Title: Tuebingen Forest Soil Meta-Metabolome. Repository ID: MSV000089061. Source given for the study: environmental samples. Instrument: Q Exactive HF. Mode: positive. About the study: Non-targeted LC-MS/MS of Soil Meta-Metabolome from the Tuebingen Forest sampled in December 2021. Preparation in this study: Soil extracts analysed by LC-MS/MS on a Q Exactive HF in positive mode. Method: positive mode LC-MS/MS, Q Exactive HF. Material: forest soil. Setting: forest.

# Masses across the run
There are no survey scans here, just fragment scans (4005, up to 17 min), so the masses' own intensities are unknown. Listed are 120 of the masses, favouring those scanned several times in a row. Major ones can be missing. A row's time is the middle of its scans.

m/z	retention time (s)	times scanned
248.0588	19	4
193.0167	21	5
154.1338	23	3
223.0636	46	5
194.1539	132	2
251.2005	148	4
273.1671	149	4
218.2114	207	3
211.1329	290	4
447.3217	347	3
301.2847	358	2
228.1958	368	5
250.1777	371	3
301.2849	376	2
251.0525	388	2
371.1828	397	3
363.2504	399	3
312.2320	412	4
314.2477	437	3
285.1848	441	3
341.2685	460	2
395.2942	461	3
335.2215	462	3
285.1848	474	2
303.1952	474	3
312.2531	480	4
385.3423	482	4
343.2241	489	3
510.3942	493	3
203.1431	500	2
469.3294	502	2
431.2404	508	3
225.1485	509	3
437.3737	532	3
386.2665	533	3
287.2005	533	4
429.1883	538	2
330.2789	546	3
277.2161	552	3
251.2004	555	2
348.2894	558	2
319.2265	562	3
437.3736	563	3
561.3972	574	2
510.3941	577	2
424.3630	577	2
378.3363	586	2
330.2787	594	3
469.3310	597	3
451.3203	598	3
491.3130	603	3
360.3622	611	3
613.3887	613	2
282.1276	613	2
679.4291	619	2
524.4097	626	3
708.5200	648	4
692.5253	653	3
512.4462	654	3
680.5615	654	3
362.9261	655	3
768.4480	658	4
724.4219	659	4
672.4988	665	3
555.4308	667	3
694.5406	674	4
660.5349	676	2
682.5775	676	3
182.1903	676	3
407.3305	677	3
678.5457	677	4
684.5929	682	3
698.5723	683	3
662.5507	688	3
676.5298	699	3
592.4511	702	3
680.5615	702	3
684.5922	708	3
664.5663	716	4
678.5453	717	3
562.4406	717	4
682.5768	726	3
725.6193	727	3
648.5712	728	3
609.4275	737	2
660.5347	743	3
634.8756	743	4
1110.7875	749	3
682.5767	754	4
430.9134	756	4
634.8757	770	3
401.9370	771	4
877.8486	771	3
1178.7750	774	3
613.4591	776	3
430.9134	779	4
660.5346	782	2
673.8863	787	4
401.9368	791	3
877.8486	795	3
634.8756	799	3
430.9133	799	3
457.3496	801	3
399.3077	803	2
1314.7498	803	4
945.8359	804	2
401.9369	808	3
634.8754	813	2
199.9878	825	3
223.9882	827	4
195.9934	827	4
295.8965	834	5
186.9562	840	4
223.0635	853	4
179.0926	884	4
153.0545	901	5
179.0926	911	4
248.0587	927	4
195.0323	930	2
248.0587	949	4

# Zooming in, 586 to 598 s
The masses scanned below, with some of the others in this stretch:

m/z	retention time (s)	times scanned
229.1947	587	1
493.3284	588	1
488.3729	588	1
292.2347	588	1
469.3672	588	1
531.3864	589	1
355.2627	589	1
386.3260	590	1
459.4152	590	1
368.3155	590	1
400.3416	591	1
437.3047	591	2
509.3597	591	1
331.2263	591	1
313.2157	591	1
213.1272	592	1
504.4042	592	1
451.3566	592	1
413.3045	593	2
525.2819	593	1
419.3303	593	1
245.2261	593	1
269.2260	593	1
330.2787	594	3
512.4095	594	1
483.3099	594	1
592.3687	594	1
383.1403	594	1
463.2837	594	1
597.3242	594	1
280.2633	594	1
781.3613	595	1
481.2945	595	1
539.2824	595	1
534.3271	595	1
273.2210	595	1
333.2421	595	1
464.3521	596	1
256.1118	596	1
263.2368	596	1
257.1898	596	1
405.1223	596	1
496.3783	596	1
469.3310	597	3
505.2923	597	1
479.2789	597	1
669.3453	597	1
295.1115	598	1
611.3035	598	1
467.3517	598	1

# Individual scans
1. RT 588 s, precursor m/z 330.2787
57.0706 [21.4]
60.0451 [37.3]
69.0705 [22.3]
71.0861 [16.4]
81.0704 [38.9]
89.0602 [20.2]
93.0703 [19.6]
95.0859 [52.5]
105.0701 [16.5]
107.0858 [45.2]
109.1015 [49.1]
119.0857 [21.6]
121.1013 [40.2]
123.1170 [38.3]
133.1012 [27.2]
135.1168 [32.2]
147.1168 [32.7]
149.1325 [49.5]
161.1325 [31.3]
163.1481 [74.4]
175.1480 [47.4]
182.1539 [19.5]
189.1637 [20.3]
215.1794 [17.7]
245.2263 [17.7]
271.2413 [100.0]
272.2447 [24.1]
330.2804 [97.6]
Assigned product ions: 271.2413 C20H31+, 163.1481 C12H19+, 95.0859 C7H11+. Ion formula C22H36NO+; adduct and structure open. (p = 0.97) Class: Prenol lipids.

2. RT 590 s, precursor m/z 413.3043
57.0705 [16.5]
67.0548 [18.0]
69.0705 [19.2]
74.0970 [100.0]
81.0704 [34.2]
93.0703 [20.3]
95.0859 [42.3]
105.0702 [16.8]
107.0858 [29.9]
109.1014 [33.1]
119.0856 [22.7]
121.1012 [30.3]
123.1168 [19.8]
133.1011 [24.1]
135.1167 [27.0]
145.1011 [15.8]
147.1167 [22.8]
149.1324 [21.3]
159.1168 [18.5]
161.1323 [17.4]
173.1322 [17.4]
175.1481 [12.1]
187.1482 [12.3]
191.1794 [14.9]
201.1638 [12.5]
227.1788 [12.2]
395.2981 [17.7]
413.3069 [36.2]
Assigned product ions: 147.1167 C11H15+, 119.0856 C9H11+, 109.1014 C8H13+, 107.0858 C8H11+, 95.0859 C7H11+, 81.0704 C6H9+. Ion formula C27H41O3+; adduct and structure open. (p = 1.00) Class: Steroids and steroid derivatives.

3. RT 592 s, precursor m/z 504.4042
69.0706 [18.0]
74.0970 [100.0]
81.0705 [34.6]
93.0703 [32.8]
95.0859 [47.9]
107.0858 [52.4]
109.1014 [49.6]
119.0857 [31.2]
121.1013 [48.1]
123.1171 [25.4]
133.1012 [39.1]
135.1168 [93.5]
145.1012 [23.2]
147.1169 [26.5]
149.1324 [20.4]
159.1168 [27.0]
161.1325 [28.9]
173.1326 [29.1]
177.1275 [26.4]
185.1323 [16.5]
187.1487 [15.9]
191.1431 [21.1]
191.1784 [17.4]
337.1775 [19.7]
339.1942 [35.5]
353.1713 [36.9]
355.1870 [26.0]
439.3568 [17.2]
Peaks explained: 109.1014 C8H13+, 107.0858 C8H11+, 95.0859 C7H11+, 74.0970 C4H12N+. Tentative composition C31H54NO4+. (p = 0.61)

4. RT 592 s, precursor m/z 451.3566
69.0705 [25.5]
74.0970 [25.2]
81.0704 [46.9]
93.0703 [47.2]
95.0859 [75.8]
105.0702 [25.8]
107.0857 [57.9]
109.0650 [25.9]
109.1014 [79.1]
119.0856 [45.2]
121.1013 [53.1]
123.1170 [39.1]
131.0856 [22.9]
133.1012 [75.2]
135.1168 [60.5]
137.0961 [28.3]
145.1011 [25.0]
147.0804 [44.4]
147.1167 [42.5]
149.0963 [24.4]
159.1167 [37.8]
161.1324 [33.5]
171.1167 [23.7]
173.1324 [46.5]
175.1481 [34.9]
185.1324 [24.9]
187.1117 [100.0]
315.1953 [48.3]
Fragments: 187.1117 C13H15O+, 109.1014 C8H13+, 95.0859 C7H11+. Ion formula C31H47O2+; adduct and structure open. (p = 1.00) Class: Prenol lipids.

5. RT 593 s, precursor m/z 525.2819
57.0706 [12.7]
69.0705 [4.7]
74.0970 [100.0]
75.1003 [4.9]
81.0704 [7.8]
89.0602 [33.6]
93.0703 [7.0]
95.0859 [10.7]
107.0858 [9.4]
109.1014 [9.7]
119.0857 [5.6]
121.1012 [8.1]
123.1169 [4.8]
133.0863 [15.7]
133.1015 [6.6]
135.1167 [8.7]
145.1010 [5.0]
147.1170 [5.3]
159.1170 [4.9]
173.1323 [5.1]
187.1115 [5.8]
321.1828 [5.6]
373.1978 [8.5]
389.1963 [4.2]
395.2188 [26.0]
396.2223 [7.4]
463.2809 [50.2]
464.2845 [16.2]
Tentative composition C29H42NaO7+. Another ion of the same compound would help confirm this.

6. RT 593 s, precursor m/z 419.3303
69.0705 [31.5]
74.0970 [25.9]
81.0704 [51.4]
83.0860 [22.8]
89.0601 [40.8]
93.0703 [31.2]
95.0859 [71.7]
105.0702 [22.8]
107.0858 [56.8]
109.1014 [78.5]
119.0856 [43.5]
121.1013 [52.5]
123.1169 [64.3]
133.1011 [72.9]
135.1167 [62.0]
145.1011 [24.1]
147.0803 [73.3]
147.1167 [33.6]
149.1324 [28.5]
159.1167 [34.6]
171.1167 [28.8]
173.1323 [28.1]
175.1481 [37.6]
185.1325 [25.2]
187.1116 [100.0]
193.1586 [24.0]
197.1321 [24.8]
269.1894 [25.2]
Tentative composition C30H43O+. This scan alone may not settle the call. (p = 0.75)

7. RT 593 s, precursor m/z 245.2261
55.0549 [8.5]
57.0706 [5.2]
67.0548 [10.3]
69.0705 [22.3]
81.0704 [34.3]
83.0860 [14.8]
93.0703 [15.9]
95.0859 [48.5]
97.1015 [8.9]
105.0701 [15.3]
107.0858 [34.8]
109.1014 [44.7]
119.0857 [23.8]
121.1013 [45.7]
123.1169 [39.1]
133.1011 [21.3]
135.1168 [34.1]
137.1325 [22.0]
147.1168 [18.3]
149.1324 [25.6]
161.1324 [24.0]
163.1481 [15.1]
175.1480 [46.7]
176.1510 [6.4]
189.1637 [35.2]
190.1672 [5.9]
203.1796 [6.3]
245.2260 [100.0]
Fragments: 175.1480 C13H19+, 95.0859 C7H11+. Ion formula C18H29+; adduct and structure open. (p = 1.00)

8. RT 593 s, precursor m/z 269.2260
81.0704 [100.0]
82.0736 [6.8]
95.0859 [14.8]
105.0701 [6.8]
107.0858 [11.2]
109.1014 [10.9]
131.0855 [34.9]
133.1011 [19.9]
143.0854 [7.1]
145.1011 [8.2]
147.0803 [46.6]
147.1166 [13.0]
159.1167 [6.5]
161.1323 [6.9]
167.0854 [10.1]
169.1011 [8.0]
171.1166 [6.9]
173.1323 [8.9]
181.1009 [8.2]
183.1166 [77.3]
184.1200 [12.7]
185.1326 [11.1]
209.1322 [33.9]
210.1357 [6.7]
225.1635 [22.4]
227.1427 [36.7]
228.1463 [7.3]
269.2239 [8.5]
Fragments: 183.1166 C14H15+, 131.0855 C10H11+, 81.0704 C6H9+. Tentative composition C20H29+. (p = 0.86)

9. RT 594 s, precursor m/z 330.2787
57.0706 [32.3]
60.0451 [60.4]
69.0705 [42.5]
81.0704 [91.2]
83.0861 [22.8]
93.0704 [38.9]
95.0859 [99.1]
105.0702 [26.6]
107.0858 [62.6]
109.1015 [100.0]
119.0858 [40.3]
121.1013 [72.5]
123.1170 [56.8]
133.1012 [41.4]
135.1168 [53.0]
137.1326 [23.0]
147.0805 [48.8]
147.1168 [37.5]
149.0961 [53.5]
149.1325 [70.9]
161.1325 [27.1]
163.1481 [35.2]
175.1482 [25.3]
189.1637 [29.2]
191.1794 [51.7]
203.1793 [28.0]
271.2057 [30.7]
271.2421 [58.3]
Fragment formulas: 109.1015 C8H13+, 95.0859 C7H11+. Ion formula C22H36NO+; adduct and structure open. (p = 0.98)

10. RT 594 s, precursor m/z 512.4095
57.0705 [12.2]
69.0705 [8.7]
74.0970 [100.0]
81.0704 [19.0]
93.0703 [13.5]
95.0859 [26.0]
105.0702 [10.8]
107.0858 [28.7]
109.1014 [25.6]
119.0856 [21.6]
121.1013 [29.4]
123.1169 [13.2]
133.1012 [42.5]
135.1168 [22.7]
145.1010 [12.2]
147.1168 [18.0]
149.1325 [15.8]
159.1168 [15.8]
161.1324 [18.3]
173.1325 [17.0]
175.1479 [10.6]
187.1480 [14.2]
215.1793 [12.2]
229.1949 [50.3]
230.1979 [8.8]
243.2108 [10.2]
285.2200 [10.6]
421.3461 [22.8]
Peaks explained: 229.1949 C17H25+, 74.0970 C4H12N+. Ion formula C33H54NO3+; adduct and structure open. (p = 0.98) Class: Prenol lipids.

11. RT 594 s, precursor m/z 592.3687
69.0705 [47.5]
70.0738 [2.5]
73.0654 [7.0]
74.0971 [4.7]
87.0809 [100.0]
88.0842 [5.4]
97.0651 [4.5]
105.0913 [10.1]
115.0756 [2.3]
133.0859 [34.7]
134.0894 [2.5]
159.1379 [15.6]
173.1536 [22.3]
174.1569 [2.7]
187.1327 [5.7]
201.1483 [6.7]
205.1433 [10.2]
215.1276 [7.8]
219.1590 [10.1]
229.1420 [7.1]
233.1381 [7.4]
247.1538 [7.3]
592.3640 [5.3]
Assigned product ions: 87.0809 C5H11O+, 69.0705 C5H9+. Ion C29H54NO11+, likely [M+NH4]+ of C29H50O11; structure open. (p = 0.94) Class: Peptidomimetics.

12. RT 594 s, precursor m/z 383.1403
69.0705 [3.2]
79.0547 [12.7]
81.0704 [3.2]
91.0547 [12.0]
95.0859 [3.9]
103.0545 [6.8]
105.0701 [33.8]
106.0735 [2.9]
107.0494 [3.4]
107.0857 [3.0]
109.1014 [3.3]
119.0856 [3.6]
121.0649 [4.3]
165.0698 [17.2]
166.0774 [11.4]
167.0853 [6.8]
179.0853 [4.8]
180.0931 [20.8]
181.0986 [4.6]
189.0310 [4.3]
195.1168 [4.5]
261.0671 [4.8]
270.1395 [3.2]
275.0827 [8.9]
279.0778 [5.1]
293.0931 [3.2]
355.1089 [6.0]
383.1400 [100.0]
Assigned product ions: 165.0698 C13H9+, 105.0701 C8H9+. Ion formula C22H24O4P+; adduct and structure open. (p = 1.00) Class: Organic phosphoric acids and derivatives.

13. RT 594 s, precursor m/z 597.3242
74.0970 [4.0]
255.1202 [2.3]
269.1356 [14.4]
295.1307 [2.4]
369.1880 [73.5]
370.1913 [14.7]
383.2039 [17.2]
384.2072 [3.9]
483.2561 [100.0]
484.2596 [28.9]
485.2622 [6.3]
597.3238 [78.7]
Appears at about the same time as scan 11, and together they fit one molecule, C29H50O11, as [M+NH4]+ there and [M+Na]+ here. That would make the ion C29H50NaO11+.

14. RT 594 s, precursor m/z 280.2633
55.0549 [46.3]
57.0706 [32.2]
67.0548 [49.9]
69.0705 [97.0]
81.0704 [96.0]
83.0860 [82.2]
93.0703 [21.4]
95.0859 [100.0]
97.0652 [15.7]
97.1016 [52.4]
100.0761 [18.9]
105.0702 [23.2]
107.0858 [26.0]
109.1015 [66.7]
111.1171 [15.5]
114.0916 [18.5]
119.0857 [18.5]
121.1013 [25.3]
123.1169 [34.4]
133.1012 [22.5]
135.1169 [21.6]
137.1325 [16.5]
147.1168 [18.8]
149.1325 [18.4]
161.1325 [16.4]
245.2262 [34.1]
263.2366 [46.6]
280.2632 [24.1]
Assigned product ions: 109.1015 C8H13+, 97.1016 C7H13+, 95.0859 C7H11+, 83.0860 C6H11+, 81.0704 C6H9+, 69.0705 C5H9+. Tentatively the lipid FA 18:2 amide (C18H33NO, [M+H]+). (p = 0.66)

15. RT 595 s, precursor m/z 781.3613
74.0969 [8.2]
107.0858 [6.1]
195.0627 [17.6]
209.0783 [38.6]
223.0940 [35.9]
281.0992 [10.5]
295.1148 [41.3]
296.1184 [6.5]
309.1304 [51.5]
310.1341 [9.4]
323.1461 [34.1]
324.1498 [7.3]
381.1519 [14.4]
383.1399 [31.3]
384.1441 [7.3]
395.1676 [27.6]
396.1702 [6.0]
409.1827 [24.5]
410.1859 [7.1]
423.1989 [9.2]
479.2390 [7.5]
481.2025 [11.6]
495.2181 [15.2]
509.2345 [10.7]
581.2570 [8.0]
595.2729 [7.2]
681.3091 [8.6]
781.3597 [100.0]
Fragments with one fitting formula: 107.0858 C8H11+, 74.0969 C4H12N+.

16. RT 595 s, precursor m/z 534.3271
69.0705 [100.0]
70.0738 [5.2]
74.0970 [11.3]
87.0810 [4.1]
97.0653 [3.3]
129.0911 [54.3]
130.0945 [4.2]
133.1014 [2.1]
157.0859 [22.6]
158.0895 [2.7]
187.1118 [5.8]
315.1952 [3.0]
Assigned product ions: 157.0859 C8H13O3+, 129.0911 C7H13O2+, 69.0705 C5H9+. Ion C26H48NO10+, likely [M+NH4]+ of C26H44O10; structure open. (p = 0.96)

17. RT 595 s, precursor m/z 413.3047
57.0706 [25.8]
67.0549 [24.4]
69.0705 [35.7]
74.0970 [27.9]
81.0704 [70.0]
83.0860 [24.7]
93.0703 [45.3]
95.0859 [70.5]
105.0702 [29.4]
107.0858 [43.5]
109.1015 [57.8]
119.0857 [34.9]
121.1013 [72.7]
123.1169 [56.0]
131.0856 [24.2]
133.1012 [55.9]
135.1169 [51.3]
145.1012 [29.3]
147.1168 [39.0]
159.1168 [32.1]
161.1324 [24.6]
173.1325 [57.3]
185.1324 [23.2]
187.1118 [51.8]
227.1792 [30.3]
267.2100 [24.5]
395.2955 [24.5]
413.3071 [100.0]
Fragment formulas: 187.1118 C13H15O+, 173.1325 C13H17+, 123.1169 C9H15+, 109.1015 C8H13+, 95.0859 C7H11+, 81.0704 C6H9+. Ion formula C27H41O3+; adduct and structure open. (p = 1.00) Class: Steroids and steroid derivatives.

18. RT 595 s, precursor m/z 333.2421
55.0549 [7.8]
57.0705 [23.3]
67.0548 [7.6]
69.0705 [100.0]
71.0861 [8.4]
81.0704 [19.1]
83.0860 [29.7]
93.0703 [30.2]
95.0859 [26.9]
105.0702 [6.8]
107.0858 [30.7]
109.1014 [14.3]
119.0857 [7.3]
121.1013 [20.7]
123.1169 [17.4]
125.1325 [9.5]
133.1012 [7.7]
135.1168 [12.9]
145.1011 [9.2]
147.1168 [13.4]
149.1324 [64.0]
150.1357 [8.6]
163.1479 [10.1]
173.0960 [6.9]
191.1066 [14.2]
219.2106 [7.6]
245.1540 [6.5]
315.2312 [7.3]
Assigned product ions: 149.1324 C11H17+, 107.0858 C8H11+, 95.0859 C7H11+, 93.0703 C7H9+, 83.0860 C6H11+, 69.0705 C5H9+. Ion C21H33O3+, likely [M+H]+ of C21H32O3; structure open. (p = 0.81). Class: Prenol lipids.
Candidates for C21H32O3 [M+H]+, with the chance of each:
  Demethylincisterol A3, CC(C)C(C)C=CC(C)C1CCC2C3=CC(=O)OC3(O)CCC21C, p=33%
  Camphosterol A, CC(C=CC(C)C1CCC2C3=CC(=O)OC3CCC21C)C(C)CO, p=12%
  Fusariumin C, CCC(C)C(C)C=CC(C)C1CCC2=C(C(=O)O)C(=O)CCC21C, p=5%
  Fusosteride A, CC(C)C(C)C=CC(C)C1CCC2=C(CC(=O)O)C(=O)CCC21C, p=5%
  other, p=45%

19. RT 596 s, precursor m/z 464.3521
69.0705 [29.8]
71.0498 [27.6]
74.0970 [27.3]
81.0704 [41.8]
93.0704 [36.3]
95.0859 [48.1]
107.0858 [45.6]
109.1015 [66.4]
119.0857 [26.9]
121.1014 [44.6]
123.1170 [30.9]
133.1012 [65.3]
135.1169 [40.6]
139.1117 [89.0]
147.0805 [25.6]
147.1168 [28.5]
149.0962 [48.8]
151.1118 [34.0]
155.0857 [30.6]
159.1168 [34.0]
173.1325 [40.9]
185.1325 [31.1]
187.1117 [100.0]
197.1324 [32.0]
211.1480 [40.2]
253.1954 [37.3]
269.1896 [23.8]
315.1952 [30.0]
Fragments: 187.1117 C13H15O+, 139.1117 C9H15O+, 109.1015 C8H13+. The ion is best explained as C31H46NO2+.

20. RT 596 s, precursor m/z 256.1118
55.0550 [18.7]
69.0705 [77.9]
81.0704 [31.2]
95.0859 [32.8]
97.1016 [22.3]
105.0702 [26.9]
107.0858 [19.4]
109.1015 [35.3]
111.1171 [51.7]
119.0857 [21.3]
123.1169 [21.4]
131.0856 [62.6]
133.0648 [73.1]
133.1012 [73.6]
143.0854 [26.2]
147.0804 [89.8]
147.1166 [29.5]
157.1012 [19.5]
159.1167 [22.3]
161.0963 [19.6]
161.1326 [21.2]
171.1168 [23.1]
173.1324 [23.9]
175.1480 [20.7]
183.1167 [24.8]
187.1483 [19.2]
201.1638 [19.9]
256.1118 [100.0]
Fragments with one fitting formula: 131.0856 C10H11+, 111.1171 C8H15+, 109.1015 C8H13+, 95.0859 C7H11+, 81.0704 C6H9+.

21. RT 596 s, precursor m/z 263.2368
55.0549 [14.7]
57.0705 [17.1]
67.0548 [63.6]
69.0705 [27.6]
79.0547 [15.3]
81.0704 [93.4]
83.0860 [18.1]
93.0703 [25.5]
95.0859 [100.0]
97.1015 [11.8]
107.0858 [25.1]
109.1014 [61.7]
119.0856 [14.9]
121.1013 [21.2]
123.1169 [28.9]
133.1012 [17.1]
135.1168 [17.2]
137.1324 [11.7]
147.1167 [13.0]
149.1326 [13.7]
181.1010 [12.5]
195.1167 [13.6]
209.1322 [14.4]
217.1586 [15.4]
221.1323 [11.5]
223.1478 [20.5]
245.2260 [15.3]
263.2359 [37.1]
Appears at about the same time as scan 14, and together they fit one molecule, C18H33NO, as [M+H]+ there and [M+H-NH3]+ here. So this ion is probably C18H31O+.

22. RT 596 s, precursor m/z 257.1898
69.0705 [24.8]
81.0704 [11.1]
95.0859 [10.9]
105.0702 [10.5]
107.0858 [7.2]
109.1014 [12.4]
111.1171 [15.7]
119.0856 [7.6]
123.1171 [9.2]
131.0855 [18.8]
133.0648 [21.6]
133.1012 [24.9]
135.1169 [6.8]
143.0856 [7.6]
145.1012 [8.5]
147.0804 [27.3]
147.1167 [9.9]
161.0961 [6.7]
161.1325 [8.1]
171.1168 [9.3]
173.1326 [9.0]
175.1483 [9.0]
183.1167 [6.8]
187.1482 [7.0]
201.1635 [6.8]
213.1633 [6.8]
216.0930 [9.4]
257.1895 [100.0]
Assigned product ions: 147.0804 C10H11O+, 69.0705 C5H9+. Ion formula C18H25O+; adduct and structure open. (p = 1.00)

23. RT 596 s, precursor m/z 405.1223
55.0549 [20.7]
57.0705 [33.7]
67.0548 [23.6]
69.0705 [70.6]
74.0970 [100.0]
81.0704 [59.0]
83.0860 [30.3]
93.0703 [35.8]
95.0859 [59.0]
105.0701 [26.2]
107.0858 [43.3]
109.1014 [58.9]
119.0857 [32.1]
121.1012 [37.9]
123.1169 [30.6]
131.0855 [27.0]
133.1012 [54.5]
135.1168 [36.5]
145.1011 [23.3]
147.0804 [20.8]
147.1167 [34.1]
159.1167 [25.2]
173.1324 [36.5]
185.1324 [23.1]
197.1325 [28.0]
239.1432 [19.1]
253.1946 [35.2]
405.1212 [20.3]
Ion C22H23NaO4P+, likely [M+Na]+ of C22H23O4P; structure open. (p = 0.90) Class: Organic phosphoric acids and derivatives. Another ion of the same compound would help confirm this.

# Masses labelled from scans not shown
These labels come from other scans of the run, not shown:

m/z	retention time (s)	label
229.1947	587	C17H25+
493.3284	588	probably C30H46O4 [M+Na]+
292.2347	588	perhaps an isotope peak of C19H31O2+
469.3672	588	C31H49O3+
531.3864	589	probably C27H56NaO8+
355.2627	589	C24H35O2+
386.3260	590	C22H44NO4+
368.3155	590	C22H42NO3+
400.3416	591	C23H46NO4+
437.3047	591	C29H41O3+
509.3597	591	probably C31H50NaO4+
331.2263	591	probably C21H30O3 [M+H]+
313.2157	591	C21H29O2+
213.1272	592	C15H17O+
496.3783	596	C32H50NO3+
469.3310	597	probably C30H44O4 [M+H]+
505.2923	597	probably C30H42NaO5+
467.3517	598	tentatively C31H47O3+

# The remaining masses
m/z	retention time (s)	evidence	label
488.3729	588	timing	probably [M+NH4]+ of the molecule that gives 493.3284 (C30H46O4)
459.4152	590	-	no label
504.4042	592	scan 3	tentatively C31H54NO4+
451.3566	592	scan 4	C31H47O2+
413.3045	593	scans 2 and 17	C27H41O3+
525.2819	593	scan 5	tentatively C29H42NaO7+
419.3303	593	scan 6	tentatively C30H43O+
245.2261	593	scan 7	C18H29+
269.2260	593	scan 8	tentatively C20H29+
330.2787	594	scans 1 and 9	C22H36NO+
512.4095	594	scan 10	C33H54NO3+
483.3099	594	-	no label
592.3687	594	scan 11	probably C29H50O11 [M+NH4]+
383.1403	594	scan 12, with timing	probably [M+H]+ of the molecule that gives 405.1223 (C22H23O4P)
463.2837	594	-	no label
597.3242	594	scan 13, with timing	probably [M+Na]+ of the molecule that gives 592.3687 (C29H50O11)
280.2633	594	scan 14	tentatively FA 18:2 amide, C18H33NO [M+H]+
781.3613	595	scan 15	no label
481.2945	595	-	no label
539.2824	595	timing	probably [M+Na]+ of the molecule that gives 534.3271 (C26H44O10)
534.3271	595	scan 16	probably C26H44O10 [M+NH4]+
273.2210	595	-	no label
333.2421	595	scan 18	probably C21H32O3 [M+H]+
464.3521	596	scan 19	C31H46NO2+
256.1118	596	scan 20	no label
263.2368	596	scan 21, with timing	probably [M+H-NH3]+ of the molecule that gives 280.2633 (tentatively FA 18:2 amide)
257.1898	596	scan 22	C18H25O+
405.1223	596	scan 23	probably C22H23O4P [M+Na]+
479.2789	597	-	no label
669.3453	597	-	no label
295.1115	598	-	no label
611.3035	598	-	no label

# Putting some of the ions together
- At 588 s, 2 masses probably come from one molecule, C30H46O4: 493.3284 [M+Na]+ and 488.3729 [M+NH4]+.
- At 594 s, 2 masses probably come from one molecule, C29H50O11: 592.3687 [M+NH4]+ and 597.3242 [M+Na]+.
- At 594 s, 2 masses probably come from one molecule, tentatively FA 18:2 amide (C18H33NO): 280.2633 [M+H]+ and 263.2368 [M+H-NH3]+.
- At 595 s, 2 masses probably come from one molecule, C26H44O10: 534.3271 [M+NH4]+ and 539.2824 [M+Na]+.
- At 596 s, 2 masses probably come from one molecule, C22H23O4P: 405.1223 [M+Na]+ and 383.1403 [M+H]+.